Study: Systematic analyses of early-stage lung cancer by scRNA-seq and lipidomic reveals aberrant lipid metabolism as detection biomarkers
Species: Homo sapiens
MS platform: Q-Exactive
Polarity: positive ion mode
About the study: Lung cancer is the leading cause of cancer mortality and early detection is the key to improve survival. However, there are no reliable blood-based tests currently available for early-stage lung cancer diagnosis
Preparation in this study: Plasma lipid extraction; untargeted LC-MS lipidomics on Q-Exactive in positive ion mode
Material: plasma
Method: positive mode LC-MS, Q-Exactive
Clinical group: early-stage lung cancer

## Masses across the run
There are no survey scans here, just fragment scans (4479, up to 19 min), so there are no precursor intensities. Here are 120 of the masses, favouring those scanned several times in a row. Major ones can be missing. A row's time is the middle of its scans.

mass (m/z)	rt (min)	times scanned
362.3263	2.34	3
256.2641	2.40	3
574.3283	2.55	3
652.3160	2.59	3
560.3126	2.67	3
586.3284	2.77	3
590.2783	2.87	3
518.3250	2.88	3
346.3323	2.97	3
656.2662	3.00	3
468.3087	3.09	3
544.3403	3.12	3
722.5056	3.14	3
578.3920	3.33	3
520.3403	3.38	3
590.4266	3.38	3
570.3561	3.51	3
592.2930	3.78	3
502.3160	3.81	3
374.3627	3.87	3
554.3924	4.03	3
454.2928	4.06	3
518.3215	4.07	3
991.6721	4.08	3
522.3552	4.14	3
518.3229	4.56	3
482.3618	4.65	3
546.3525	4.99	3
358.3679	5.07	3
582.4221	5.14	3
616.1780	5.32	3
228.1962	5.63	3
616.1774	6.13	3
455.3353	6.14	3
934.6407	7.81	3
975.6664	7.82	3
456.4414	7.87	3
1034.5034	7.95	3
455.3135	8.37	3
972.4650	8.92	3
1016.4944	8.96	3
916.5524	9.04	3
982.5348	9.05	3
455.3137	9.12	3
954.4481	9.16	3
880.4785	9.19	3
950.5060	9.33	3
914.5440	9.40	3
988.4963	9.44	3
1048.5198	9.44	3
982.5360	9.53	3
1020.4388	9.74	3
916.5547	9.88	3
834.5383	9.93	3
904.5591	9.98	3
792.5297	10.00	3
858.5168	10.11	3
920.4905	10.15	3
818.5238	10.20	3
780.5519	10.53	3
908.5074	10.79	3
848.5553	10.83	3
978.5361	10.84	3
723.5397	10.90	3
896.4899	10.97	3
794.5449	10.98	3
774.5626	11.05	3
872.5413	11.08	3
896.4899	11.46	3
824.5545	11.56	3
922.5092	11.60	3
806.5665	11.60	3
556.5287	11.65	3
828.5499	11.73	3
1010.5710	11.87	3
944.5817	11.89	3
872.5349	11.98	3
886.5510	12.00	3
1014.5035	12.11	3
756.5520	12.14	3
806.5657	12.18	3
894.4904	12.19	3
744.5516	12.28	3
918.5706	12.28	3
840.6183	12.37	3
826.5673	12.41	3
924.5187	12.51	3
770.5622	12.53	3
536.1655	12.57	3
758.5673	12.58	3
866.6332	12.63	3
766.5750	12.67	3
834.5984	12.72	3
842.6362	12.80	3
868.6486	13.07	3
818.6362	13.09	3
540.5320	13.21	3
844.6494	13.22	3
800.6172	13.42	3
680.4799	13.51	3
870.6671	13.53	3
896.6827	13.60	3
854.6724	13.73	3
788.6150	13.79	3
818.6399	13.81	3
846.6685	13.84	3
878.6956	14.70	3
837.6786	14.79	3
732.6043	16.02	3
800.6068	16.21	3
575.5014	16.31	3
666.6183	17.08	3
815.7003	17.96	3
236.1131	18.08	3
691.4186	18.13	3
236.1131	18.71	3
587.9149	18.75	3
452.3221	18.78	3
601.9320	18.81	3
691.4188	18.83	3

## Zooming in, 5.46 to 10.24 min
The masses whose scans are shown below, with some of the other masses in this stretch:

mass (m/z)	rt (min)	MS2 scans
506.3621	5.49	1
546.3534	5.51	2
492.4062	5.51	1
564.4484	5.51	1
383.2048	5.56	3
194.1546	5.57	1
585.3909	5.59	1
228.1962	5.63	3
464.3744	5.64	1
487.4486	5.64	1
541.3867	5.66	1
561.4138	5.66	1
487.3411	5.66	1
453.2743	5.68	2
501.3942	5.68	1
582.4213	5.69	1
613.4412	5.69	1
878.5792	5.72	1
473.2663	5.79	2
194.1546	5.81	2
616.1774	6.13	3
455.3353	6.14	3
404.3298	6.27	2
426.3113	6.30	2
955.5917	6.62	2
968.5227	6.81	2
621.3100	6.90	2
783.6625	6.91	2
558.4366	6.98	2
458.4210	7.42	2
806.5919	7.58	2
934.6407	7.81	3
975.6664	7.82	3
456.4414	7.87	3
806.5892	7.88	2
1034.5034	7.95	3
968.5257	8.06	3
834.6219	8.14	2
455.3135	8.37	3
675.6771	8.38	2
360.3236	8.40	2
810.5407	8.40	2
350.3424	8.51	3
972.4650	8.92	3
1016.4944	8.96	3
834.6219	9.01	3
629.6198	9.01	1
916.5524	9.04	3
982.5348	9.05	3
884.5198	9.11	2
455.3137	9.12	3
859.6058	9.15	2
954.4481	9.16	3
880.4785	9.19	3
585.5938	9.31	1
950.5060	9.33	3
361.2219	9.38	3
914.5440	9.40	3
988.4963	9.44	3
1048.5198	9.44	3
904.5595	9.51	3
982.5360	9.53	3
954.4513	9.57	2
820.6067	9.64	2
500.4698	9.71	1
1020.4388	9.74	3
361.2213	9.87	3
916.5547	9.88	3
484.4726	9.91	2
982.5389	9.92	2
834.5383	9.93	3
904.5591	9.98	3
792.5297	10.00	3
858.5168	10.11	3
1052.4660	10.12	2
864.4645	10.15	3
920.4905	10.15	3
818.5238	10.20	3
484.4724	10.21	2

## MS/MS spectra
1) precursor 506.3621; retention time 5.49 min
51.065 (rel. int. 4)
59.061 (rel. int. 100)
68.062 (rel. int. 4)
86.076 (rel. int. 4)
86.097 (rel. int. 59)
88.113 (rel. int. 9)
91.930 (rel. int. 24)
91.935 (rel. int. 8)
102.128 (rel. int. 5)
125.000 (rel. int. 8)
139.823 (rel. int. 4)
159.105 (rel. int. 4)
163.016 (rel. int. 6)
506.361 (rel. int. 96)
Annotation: Ion formula probably C26H53NO6P+. A better scan would help confirm this.

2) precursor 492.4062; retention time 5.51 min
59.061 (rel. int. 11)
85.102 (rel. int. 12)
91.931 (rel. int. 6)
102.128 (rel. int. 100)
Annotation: Ion formula probably C30H54NO4+. Estimated probability 0.81.
Assigned peaks: 85.102 C6H13+

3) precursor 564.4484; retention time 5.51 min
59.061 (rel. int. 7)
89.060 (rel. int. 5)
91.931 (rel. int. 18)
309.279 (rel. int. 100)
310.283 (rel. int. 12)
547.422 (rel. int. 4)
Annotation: [M+NH4]+ of C30H58O8; a weak lead is CCCCCCCCC=CCCCCCCCC(=O)OCCOCCOCCOCCOCCOCCO or something close to it. Estimated probability 0.70. Likely class: Fatty Acyls.
Assigned peaks: 547.422 C30H59O8+ loss of NH3; 309.279 C20H37O2+

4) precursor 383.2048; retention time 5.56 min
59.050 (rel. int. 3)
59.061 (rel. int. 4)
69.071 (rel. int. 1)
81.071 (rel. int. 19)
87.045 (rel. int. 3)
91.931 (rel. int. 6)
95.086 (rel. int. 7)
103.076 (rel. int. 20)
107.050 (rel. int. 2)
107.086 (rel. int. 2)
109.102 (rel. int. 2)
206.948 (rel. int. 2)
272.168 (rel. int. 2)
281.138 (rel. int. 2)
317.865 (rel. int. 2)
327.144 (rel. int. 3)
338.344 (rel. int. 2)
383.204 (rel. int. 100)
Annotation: Likely Tributyl citrate, CCCCOC(=O)CC(O)(CC(=O)OCCCC)C(=O)OCCCC (C18H32O7, [M+Na]+). Estimated probability 0.72. Likely class: Carboxylic acids and derivatives. This ion alone may not settle the call.
Assigned peaks: 383.204 precursor; 327.144 C14H24NaO7+ loss of C4H8; 109.102 C8H13+; 107.086 C8H11+; 107.050 C7H7O+; 103.076 C5H11O2+ (*C(=O)OCCCC); 95.086 C7H11+; 87.045 C4H7O2+; 81.071 C6H9+; 69.071 C5H9+; 59.050 C3H7O+

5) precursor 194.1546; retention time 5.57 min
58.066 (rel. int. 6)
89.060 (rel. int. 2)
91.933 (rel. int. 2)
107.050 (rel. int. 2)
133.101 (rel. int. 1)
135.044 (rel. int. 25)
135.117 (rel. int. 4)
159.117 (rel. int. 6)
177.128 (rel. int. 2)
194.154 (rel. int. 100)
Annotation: Likely formula C12H19NO ([M+H]+, ion C12H20NO+).

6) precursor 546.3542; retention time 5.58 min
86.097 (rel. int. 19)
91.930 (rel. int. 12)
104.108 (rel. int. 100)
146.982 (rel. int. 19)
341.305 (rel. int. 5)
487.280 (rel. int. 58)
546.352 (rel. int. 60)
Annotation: Likely formula C26H54NO7P ([M+Na]+, ion C26H54NNaO7P+). Estimated probability 0.96.
Assigned peaks: 546.352 precursor; 487.280 C23H45NaO7P+ loss of C3H9N; 341.305 C21H41O3+; 146.982 C2H5NaO4P+; 104.108 C5H14NO+; 86.097 C5H12N+

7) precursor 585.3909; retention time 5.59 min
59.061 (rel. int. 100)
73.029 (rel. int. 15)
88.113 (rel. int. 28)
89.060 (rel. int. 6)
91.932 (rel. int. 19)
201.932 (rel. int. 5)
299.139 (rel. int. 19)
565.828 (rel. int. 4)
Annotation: Ranked ion formulas (unconfirmed): C34H53N2O6+ 0.09. Fragments with one fitting formula: 89.060 C4H9O2+, 88.113 C5H14N+, 73.029 C3H5O2+, 59.061 C2H7N2+.

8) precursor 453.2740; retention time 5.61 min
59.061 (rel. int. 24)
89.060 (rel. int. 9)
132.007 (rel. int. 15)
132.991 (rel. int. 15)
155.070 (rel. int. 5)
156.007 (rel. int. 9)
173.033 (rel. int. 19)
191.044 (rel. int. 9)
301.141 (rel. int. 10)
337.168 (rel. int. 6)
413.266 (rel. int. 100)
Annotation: Fragments with one fitting formula: 89.060 C4H9O2+, 59.061 C2H7N2+.

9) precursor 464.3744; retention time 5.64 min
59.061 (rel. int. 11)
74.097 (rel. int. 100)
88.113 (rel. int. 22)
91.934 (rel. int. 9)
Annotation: Ion formula probably C28H50NO4+. A better scan would help confirm this. Estimated probability 0.83.
Assigned peaks: 88.113 C5H14N+; 74.097 C4H12N+

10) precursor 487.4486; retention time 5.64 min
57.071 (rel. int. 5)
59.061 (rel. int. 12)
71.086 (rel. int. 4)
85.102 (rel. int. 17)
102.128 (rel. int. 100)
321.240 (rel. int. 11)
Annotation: Ranked ion formulas (unconfirmed): C28H59N2O4+ 0.57. Under C28H59N2O4+: fragment formulas: 102.128 C6H16N+, 85.102 C6H13+, 71.086 C5H11+, 59.061 C2H7N2+, 57.071 C4H9+.

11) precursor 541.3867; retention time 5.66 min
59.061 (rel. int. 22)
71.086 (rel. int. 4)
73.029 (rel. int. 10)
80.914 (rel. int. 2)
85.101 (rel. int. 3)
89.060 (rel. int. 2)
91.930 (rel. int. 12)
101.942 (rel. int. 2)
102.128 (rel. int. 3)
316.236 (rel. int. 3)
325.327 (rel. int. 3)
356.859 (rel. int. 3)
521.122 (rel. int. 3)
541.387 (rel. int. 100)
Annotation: Fragments with one fitting formula: 102.128 C6H16N+, 89.060 C4H9O2+, 85.101 C6H13+, 73.029 C3H5O2+, 71.086 C5H11+, 59.061 C2H7N2+.

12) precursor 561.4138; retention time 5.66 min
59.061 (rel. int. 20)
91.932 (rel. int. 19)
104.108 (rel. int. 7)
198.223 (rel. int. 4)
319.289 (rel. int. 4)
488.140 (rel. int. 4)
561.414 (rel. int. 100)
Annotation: Fragments with one fitting formula: 104.108 C5H14NO+, 59.061 C2H7N2+. Possible markers: 104.108 (choline).

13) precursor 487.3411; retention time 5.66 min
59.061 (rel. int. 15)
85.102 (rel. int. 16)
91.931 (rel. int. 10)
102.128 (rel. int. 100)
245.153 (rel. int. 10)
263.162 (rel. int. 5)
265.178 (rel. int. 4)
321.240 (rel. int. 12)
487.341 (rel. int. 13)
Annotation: Fragments with one fitting formula: 102.128 C6H16N+, 85.102 C6H13+, 59.061 C2H7N2+.

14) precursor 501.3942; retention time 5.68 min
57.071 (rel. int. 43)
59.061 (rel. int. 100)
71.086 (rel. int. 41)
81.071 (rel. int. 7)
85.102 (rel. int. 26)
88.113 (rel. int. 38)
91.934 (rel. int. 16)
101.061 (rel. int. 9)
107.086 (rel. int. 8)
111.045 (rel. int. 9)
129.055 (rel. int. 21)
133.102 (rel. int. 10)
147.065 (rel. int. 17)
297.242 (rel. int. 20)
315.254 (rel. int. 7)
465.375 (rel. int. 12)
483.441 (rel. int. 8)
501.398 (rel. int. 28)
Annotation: Precursor loses 2 H2O to 465.375. Fragments with one fitting formula: 133.102 C10H13+, 107.086 C8H11+, 101.061 C5H9O2+, 88.113 C5H14N+, 85.102 C6H13+, 81.071 C6H9+, 71.086 C5H11+, 59.061 C2H7N2+, 57.071 C4H9+.

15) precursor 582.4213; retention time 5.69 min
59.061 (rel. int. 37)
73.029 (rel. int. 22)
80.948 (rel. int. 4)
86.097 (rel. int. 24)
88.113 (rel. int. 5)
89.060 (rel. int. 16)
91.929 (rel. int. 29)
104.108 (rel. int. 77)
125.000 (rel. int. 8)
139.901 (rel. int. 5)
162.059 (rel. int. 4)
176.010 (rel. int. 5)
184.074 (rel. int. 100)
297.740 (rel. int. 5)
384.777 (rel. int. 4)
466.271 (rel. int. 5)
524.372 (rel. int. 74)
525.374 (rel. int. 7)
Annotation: Fragments with one fitting formula: 104.108 C5H14NO+, 89.060 C4H9O2+, 86.097 C5H12N+, 73.029 C3H5O2+, 59.061 C2H7N2+. Possible markers: 104.108 (choline), 89.060 (polyethylene glycol unit).

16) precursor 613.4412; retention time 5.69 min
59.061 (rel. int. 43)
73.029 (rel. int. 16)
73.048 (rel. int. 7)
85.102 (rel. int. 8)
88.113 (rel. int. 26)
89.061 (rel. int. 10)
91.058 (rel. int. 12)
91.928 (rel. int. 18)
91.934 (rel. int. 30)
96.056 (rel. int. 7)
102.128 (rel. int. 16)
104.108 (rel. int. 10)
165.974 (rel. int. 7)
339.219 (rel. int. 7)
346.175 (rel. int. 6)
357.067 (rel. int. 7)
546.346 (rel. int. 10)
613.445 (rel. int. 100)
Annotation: Fragments with one fitting formula: 104.108 C5H14NO+, 102.128 C6H16N+, 89.061 C4H9O2+, 88.113 C5H14N+, 85.102 C6H13+, 73.029 C3H5O2+, 59.061 C2H7N2+. Possible markers: 104.108 (choline), 89.061 (polyethylene glycol unit).

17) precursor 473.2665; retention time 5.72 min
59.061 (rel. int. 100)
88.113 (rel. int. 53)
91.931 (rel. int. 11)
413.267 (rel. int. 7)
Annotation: Fragments with one fitting formula: 88.113 C5H14N+, 59.061 C2H7N2+.

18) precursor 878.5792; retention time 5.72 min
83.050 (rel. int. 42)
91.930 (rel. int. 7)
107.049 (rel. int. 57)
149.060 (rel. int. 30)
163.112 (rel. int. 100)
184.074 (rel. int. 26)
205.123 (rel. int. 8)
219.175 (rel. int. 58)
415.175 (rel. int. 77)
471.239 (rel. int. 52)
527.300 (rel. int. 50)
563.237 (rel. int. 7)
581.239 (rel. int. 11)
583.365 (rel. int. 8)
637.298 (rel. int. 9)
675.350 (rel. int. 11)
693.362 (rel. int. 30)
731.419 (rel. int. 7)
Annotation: Likely formula C52H76O10 ([M+NH4]+, ion C52H80NO10+). Estimated probability 0.76. Likely class: Benzene and substituted derivatives.
Assigned peaks: 693.362 C40H53O10+; 583.365 C35H51O7+; 581.239 C32H37O10+; 527.300 C31H43O7+; 471.239 C27H35O7+; 415.175 C23H27O7+; 219.175 C15H23O+; 205.123 C13H17O2+; 163.112 C11H15O+; 149.060 C9H9O2+; 107.049 C7H7O+; 83.050 C5H7O+

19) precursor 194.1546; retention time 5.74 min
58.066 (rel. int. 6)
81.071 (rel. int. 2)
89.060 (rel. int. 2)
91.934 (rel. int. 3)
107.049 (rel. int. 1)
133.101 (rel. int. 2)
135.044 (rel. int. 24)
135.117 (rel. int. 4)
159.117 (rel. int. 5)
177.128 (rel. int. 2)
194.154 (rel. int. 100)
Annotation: Likely formula C12H19NO ([M+H]+, ion C12H20NO+).

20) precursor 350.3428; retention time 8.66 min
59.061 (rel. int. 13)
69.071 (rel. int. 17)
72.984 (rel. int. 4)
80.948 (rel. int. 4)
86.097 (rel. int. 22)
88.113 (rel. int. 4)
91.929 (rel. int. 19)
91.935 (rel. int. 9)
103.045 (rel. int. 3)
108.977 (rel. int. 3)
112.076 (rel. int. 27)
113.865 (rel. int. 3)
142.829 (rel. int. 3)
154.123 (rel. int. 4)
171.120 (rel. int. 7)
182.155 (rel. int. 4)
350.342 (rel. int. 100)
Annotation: Likely formula C23H43NO ([M+H]+, ion C23H44NO+). Estimated probability 0.83. Likely class: Piperidines.
Assigned peaks: 350.342 precursor; 182.155 C11H20NO+; 154.123 C9H16NO+; 112.076 C6H10NO+; 88.113 C5H14N+; 86.097 C5H12N+; 69.071 C5H9+

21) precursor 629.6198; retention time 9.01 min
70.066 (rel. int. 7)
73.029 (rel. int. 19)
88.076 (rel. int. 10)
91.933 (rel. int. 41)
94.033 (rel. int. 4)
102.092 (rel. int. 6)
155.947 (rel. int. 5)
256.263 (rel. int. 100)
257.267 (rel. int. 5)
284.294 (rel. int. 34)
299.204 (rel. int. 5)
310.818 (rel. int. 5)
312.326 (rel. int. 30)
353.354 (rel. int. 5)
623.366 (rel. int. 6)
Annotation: Fragments with one fitting formula: 88.076 C4H10NO+, 73.029 C3H5O2+, 70.066 C4H8N+.

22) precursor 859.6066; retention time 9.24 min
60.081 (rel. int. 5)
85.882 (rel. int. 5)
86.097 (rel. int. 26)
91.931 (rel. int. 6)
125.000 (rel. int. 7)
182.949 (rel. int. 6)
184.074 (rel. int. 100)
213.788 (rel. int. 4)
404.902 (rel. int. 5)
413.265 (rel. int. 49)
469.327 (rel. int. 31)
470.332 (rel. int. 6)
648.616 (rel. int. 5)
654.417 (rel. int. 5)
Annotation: Fragments with one fitting formula: 86.097 C5H12N+, 60.081 C3H10N+.

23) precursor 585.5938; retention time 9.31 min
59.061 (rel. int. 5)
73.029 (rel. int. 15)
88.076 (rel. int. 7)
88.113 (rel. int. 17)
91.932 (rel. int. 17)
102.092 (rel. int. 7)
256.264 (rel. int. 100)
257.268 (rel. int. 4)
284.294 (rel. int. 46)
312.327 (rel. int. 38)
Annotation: A weak lead: Cer 36:0;O2, C36H73NO3, [M+NH4]+. Estimated probability 0.58.
Assigned peaks: 312.327 C20H42NO+; 284.294 C18H38NO+; 256.264 C16H34NO+; 102.092 C5H12NO+; 88.113 C5H14N+; 88.076 C4H10NO+; 73.029 C3H5O2+; 59.061 C2H7N2+

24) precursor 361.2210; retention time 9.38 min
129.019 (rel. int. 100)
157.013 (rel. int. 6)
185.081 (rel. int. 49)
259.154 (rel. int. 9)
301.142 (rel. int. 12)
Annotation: [M+H]+ of C18H32O7; probably Tributyl citrate, CCCCOC(=O)CC(O)(CC(=O)OCCCC)C(=O)OCCCC or a near isomer. Estimated probability 0.90. Likely class: Carboxylic acids and derivatives.
Assigned peaks: 259.154 C13H23O5+; 185.081 C9H13O4+; 157.013 C6H5O5+; 129.019 C5H5O4+
Structure candidates for C18H32O7 [M+H]+, most likely first: Tributyl citrate, CCCCOC(=O)CC(O)(CC(=O)OCCCC)C(=O)OCCCC, p=45%; tris(2-methylpropyl) 2-hydroxypropane-1,2,3-tricarboxylate, CC(C)COC(=O)CC(O)(CC(=O)OCC(C)C)C(=O)OCC(C)C, p=5%; something else, p=50%

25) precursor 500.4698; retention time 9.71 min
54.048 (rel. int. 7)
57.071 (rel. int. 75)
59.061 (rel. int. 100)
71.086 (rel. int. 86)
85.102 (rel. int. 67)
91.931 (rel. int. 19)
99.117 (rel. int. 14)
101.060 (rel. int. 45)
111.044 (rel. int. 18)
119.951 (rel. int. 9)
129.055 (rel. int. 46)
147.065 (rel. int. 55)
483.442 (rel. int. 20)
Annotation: Likely formula C30H58O4 ([M+NH4]+, ion C30H62NO4+). Estimated probability 0.91. Likely class: Fatty Acyls.
Assigned peaks: 483.442 C30H59O4+ loss of NH3; 147.065 C6H11O4+; 129.055 C6H9O3+; 111.044 C6H7O2+; 101.060 C5H9O2+; 99.117 C7H15+; 85.102 C6H13+; 71.086 C5H11+; 57.071 C4H9+
Structure candidates for C30H58O4 [M+NH4]+, most likely first: bis(10-methylundecyl) hexanedioate, CC(C)CCCCCCCCCOC(=O)CCCCC(=O)OCCCCCCCCCC(C)C, p=13%; didodecyl hexanedioate, CCCCCCCCCCCCOC(=O)CCCCC(=O)OCCCCCCCCCCCC, p=10%; bis(2-butyloctyl) hexanedioate, CCCCCCC(CCCC)COC(=O)CCCCC(=O)OCC(CCCC)CCCCCC, p=4%; bis(2-ethyldecyl) hexanedioate, CCCCCCCCC(CC)COC(=O)CCCCC(=O)OCC(CC)CCCCCCCC, p=3%; something else, p=70%

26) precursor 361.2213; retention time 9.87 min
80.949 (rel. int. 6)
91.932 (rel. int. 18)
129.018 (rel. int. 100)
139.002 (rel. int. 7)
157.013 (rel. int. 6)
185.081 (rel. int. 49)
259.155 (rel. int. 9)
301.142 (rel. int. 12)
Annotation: [M+H]+ of C18H32O7; probably Tributyl citrate, CCCCOC(=O)CC(O)(CC(=O)OCCCC)C(=O)OCCCC or a near isomer. Estimated probability 0.88. Likely class: Carboxylic acids and derivatives.
Assigned peaks: 259.155 C13H23O5+; 185.081 C9H13O4+; 157.013 C6H5O5+; 129.018 C5H5O4+
Structure candidates for C18H32O7 [M+H]+, most likely first: Tributyl citrate, CCCCOC(=O)CC(O)(CC(=O)OCCCC)C(=O)OCCCC, p=44%; tris(2-methylpropyl) 2-hydroxypropane-1,2,3-tricarboxylate, CC(C)COC(=O)CC(O)(CC(=O)OCC(C)C)C(=O)OCC(C)C, p=5%; something else, p=51%

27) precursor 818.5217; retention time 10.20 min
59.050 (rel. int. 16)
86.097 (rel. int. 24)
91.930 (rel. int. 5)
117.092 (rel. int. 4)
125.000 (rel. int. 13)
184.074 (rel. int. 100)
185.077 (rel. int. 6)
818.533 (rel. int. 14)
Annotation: Fragments with one fitting formula: 86.097 C5H12N+, 59.050 C3H7O+.

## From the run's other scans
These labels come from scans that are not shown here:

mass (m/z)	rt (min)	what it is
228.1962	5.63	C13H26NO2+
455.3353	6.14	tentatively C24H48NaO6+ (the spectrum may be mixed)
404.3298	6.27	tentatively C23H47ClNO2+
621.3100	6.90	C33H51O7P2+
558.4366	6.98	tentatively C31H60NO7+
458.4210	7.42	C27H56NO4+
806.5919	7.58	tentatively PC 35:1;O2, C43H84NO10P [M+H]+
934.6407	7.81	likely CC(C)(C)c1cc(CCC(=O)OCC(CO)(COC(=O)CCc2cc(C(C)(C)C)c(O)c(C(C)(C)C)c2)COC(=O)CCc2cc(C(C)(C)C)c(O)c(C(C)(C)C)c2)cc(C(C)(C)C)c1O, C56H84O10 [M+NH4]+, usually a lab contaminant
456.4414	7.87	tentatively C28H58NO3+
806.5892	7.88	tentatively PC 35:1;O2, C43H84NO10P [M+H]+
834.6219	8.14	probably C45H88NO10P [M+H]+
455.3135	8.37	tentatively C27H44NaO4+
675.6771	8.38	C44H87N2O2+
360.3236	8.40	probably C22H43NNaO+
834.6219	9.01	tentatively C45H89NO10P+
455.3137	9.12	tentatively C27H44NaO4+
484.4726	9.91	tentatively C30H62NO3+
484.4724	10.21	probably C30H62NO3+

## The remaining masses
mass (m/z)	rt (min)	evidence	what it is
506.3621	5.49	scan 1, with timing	probably [M+H-H2O]+ of the molecule that gives 546.3534 (C26H54NO7P)
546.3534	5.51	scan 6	probably C26H54NO7P [M+Na]+
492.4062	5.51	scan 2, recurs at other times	tentatively C30H54NO4+ (perhaps background, or a peak's tail)
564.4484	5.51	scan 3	tentatively CCCCCCCCC=CCCCCCCCC(=O)OCCOCCOCCOCCOCCOCCO or an isomer, C30H58O8 [M+NH4]+, usually a lab contaminant
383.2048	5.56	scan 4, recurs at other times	likely Tributyl citrate, C18H32O7 [M+Na]+, usually a lab contaminant (perhaps background, or a peak's tail)
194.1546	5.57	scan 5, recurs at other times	probably C12H19NO [M+H]+ (perhaps background, or a peak's tail)
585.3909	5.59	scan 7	not assigned
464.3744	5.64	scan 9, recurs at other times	tentatively C28H50NO4+ (perhaps background, or a peak's tail)
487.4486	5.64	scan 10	not assigned
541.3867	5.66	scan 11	not assigned
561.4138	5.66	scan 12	not assigned
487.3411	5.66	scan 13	not assigned
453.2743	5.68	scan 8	not assigned
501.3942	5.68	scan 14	not assigned
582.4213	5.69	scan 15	not assigned
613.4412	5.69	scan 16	not assigned
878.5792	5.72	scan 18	probably C52H76O10 [M+NH4]+
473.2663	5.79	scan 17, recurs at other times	not assigned (perhaps background, or a peak's tail)
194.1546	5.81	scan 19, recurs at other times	probably C12H19NO [M+H]+ (perhaps background, or a peak's tail)
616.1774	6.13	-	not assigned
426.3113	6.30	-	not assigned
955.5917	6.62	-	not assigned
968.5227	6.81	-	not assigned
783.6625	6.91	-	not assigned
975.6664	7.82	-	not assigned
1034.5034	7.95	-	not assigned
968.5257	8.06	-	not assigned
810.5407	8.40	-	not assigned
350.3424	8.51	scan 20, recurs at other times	probably C23H43NO [M+H]+ (perhaps background, or a peak's tail)
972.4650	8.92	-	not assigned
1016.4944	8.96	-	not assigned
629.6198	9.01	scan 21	not assigned
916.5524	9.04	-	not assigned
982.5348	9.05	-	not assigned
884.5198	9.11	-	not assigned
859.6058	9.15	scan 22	not assigned
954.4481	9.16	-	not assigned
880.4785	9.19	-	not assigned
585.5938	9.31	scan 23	tentatively Cer 36:0;O2, C36H73NO3 [M+NH4]+
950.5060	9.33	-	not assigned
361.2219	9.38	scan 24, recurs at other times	likely Tributyl citrate or an isomer, C18H32O7 [M+H]+, usually a lab contaminant (perhaps background, or a peak's tail)
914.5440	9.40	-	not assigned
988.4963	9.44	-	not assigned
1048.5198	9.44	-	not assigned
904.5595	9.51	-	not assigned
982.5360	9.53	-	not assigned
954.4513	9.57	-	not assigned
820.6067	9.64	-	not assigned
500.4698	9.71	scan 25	probably C30H58O4 [M+NH4]+
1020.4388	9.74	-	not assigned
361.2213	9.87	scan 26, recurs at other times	likely Tributyl citrate or an isomer, C18H32O7 [M+H]+, usually a lab contaminant (perhaps background, or a peak's tail)
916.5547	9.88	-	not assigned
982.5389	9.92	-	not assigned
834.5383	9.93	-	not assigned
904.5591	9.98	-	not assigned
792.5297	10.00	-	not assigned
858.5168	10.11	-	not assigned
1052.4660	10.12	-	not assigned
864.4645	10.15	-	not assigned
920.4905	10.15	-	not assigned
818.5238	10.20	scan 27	not assigned

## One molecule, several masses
- At 5.51 min, 2 masses probably come from one molecule, C26H54NO7P: 546.3534 [M+Na]+ and 506.3621 [M+H-H2O]+.